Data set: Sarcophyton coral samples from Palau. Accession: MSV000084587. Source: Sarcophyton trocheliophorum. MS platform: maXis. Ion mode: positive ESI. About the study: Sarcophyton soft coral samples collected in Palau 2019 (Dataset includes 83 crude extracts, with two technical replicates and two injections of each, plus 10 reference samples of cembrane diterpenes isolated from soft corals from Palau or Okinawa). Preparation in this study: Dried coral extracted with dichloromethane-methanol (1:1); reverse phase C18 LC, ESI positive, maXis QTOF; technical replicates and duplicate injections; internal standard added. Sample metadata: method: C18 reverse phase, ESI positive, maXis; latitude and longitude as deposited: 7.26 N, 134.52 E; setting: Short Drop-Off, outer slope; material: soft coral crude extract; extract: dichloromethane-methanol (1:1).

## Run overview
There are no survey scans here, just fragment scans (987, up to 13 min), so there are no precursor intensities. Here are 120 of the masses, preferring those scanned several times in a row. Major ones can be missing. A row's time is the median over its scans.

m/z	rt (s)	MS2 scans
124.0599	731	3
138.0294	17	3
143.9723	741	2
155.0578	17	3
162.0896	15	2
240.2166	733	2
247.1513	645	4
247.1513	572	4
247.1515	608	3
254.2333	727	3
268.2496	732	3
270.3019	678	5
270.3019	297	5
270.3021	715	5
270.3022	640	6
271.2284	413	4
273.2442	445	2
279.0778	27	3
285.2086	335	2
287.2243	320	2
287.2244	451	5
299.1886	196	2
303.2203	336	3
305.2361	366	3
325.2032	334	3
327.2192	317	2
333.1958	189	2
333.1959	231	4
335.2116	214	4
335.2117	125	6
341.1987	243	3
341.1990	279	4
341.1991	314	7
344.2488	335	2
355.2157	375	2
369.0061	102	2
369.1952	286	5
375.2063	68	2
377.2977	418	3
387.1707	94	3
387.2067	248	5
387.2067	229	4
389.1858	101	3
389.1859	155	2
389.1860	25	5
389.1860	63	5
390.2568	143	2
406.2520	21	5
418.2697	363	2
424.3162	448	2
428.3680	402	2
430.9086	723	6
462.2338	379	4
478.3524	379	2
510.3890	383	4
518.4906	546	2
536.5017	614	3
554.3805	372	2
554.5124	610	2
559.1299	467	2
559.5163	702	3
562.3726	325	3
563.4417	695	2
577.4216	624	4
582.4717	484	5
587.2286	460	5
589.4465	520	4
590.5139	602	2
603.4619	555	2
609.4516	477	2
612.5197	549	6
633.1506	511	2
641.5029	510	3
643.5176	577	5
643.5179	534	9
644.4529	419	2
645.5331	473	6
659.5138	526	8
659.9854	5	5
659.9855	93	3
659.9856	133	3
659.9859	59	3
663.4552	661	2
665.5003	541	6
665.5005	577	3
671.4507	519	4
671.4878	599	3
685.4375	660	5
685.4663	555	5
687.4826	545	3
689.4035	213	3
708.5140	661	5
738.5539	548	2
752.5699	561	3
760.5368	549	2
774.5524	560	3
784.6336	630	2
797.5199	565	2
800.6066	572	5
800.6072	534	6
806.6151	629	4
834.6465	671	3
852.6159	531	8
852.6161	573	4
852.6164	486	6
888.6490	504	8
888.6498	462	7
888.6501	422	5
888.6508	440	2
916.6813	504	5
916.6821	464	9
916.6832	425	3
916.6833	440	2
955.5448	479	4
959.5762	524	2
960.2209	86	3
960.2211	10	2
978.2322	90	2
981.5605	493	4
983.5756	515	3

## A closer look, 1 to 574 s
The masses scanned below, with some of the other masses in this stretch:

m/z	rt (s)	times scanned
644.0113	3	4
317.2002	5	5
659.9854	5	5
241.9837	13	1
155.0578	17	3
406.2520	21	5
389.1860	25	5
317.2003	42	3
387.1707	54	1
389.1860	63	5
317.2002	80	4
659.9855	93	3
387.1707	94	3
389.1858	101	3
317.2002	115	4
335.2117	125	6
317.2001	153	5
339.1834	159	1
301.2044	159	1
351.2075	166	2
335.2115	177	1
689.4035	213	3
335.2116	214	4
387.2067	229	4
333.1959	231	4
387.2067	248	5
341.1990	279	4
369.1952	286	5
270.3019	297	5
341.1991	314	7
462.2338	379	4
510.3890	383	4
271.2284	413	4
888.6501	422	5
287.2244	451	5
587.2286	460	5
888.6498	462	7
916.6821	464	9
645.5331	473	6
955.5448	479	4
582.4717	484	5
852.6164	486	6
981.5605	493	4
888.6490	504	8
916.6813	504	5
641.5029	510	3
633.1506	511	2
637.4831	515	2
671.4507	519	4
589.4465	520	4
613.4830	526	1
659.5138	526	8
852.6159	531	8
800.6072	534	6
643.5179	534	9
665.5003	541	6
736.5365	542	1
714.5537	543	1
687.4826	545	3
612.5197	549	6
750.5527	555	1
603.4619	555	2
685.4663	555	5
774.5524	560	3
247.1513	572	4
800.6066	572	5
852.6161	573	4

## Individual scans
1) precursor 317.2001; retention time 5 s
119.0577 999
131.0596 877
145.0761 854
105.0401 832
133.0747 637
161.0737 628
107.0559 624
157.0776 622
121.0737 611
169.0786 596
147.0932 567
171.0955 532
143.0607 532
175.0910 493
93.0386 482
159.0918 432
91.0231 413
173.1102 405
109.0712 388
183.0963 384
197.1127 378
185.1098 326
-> Fragments with one fitting formula: 159.0918 C10H11N2+, 145.0761 C9H9N2+, 143.0607 C9H7N2+. Commonly read as 159.0918 (tryptophan immonium), though other structures fit.

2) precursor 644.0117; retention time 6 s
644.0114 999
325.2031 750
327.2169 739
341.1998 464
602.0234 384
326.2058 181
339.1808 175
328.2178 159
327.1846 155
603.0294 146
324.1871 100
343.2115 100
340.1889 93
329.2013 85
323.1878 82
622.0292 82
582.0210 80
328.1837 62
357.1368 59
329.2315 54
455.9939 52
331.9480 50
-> Likely inorganic or metal-containing ion. A better scan would help confirm this.

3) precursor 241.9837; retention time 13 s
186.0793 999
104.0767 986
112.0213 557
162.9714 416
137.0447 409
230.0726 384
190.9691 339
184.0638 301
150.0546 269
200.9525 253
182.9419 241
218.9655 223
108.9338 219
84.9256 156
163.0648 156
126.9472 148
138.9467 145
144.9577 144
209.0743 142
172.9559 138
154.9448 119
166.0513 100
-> Likely inorganic or metal-containing ion. A better scan would help confirm this.

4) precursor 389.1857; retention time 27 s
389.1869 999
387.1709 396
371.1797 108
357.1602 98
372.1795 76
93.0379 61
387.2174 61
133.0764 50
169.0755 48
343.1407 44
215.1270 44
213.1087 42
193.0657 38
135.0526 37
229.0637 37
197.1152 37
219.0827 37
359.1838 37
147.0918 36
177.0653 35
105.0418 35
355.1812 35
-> Fragments with one fitting formula: 147.0918 C9H11N2+, 133.0764 C8H9N2+.

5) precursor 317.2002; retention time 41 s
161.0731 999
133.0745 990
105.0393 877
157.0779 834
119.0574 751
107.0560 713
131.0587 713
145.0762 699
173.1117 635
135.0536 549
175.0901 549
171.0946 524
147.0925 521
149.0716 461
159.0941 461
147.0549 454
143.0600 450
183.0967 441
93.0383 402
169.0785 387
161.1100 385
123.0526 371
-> Fragments with one fitting formula: 145.0762 C9H9N2+, 143.0600 C9H7N2+.

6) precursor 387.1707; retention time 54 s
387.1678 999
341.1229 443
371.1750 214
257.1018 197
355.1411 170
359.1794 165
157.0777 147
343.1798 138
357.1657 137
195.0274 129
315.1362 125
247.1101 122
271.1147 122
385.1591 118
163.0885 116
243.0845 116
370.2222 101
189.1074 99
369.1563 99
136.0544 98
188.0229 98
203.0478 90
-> Neutral losses: CO2 to 343.1798.

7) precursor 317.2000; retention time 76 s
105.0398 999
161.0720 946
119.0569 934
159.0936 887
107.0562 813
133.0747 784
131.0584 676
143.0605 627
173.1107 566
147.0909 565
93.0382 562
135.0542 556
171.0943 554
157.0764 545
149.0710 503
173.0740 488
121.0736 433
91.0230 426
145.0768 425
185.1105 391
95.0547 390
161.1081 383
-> Fragments with one fitting formula: 157.0764 C10H9N2+, 143.0605 C9H7N2+.

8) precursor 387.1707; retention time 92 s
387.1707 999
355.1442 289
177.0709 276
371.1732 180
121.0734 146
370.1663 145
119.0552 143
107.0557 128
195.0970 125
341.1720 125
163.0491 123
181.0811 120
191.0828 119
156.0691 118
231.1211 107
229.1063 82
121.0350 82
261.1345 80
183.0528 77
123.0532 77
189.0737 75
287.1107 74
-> Neutral losses: CH4O to 355.1442.

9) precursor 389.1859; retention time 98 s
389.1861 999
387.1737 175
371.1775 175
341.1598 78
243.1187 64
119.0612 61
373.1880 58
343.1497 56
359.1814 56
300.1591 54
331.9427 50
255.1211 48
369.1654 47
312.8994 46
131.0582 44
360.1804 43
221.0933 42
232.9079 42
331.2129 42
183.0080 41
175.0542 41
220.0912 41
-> Ion formula probably C24H25N2O3+. A better scan would help confirm this.

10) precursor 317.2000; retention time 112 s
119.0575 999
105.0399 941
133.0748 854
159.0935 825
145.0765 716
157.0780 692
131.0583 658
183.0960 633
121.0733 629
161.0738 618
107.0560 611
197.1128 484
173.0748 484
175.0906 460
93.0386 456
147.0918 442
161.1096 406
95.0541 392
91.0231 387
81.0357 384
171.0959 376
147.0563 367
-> Fragments with one fitting formula: 147.0918 C9H11N2+, 145.0765 C9H9N2+.

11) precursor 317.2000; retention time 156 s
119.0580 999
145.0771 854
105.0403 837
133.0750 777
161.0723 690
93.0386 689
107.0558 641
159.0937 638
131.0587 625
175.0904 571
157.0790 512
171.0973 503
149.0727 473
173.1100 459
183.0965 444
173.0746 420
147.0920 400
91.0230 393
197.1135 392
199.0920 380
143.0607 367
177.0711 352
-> Fragments with one fitting formula: 147.0920 C9H11N2+, 143.0607 C9H7N2+.

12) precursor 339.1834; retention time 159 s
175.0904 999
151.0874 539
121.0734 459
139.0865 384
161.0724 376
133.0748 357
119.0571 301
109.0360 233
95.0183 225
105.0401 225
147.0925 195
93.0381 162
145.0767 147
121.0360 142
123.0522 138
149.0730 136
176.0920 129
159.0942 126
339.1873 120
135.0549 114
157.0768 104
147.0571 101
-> Fragments with one fitting formula: 139.0865 C7H11N2O+.

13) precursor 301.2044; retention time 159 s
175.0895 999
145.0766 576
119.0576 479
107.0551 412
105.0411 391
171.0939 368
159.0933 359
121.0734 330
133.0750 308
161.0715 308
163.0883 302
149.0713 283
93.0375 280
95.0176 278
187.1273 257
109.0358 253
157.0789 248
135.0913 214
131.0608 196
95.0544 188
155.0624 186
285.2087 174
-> Fragments with one fitting formula: 145.0766 C9H9N2+, 131.0608 C8H7N2+.

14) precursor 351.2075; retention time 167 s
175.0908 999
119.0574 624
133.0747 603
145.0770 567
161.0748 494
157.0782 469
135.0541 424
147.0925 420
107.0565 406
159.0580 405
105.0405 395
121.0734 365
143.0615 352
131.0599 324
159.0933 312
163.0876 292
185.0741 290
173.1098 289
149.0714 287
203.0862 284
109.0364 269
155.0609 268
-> Fragments with one fitting formula: 155.0609 C10H7N2+, 131.0599 C8H7N2+.

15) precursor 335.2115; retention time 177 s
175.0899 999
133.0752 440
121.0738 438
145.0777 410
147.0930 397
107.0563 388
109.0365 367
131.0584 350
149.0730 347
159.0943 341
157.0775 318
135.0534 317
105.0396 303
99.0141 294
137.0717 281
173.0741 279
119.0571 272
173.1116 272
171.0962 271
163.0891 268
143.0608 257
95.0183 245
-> Fragments with one fitting formula: 143.0608 C9H7N2+.

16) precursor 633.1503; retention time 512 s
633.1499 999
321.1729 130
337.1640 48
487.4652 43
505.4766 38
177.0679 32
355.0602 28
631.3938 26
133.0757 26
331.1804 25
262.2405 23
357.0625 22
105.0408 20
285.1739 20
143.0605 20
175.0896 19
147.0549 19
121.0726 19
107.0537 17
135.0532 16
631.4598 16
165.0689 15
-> Fragments with one fitting formula: 147.0549 C8H7N2O+, 143.0605 C9H7N2+, 133.0757 C8H9N2+.

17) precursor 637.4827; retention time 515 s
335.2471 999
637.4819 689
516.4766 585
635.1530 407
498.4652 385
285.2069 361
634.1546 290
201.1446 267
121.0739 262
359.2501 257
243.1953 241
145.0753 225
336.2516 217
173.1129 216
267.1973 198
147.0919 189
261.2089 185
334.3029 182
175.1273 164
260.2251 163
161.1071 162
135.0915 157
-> Fragments with one fitting formula: 161.1071 C10H13N2+, 147.0919 C9H11N2+, 135.0915 C8H11N2+.

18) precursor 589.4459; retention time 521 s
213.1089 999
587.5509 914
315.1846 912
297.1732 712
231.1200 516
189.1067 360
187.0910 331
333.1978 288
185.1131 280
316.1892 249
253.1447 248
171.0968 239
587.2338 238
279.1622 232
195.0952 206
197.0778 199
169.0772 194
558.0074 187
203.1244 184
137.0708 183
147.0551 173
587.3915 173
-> Fragments with one fitting formula: 137.0708 C7H9N2O+.

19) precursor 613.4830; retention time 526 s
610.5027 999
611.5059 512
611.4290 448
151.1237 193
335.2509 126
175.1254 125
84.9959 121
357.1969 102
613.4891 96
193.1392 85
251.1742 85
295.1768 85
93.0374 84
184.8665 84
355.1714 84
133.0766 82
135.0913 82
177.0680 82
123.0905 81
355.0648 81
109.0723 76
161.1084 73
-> Fragments with one fitting formula: 135.0913 C8H11N2+, 133.0766 C8H9N2+.

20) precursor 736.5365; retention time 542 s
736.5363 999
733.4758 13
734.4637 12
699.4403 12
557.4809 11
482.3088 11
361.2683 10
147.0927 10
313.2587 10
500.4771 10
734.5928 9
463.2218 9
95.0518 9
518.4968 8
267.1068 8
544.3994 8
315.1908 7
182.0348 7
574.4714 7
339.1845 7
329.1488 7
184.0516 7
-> Ion formula probably C40H75NNaO9+. This ion alone may not settle the call.

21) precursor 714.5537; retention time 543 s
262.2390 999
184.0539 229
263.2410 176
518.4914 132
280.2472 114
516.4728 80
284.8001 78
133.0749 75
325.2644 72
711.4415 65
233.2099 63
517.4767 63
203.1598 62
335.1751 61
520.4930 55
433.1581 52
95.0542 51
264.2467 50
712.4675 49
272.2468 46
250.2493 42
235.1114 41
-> Ion formula probably C40H76NO9+. A better scan would help confirm this.

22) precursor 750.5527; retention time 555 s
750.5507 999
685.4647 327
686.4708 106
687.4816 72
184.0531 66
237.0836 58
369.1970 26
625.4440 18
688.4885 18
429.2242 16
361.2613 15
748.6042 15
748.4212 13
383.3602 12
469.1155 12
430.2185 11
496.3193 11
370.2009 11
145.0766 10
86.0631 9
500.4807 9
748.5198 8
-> Ion formula probably C41H77NNaO9+. This ion alone may not settle the call.

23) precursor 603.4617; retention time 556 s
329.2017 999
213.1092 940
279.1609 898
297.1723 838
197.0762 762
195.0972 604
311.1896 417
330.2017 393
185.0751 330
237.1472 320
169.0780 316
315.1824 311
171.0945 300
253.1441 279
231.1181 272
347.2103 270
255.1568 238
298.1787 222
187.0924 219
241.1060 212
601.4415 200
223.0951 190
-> No confident match or formula.

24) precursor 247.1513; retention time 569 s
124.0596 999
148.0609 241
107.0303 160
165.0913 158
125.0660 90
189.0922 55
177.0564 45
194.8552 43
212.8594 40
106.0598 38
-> Unassigned.

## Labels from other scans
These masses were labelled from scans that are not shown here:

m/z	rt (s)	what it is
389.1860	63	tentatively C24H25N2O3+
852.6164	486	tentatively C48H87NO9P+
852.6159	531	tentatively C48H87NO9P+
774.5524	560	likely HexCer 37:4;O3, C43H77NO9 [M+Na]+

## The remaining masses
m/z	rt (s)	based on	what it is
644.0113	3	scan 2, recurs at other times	probably an inorganic or metal-containing ion (perhaps background, or a peak's tail)
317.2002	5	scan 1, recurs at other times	unknown (perhaps background, or a peak's tail)
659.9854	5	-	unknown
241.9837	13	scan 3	probably an inorganic or metal-containing ion
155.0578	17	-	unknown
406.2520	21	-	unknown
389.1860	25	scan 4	unknown
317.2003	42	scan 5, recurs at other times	unknown (perhaps background, or a peak's tail)
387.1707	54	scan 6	unknown
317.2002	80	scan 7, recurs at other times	unknown (perhaps background, or a peak's tail)
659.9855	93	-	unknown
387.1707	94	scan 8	unknown
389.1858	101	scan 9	tentatively C24H25N2O3+
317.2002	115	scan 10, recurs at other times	unknown (perhaps background, or a peak's tail)
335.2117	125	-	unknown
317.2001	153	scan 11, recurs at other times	unknown (perhaps background, or a peak's tail)
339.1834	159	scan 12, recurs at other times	unknown (perhaps background, or a peak's tail)
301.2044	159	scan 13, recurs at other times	unknown (perhaps background, or a peak's tail)
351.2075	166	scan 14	unknown
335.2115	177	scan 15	unknown
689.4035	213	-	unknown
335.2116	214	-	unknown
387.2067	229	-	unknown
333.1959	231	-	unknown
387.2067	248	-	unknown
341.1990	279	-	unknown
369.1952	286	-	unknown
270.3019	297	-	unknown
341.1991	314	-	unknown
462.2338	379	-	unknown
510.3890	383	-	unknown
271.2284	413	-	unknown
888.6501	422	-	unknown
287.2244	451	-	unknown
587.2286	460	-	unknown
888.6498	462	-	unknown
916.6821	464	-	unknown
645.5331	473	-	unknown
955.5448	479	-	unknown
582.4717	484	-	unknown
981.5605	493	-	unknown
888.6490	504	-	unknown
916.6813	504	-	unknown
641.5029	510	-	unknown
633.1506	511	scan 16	unknown
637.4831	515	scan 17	unknown
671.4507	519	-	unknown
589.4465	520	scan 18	unknown
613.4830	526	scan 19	unknown
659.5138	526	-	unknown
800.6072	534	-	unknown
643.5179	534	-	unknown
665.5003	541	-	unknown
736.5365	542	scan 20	tentatively C40H75NNaO9+
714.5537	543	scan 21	tentatively C40H76NO9+
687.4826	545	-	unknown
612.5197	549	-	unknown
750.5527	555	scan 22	tentatively C41H77NNaO9+
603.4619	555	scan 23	unknown
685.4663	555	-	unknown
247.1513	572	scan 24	unknown
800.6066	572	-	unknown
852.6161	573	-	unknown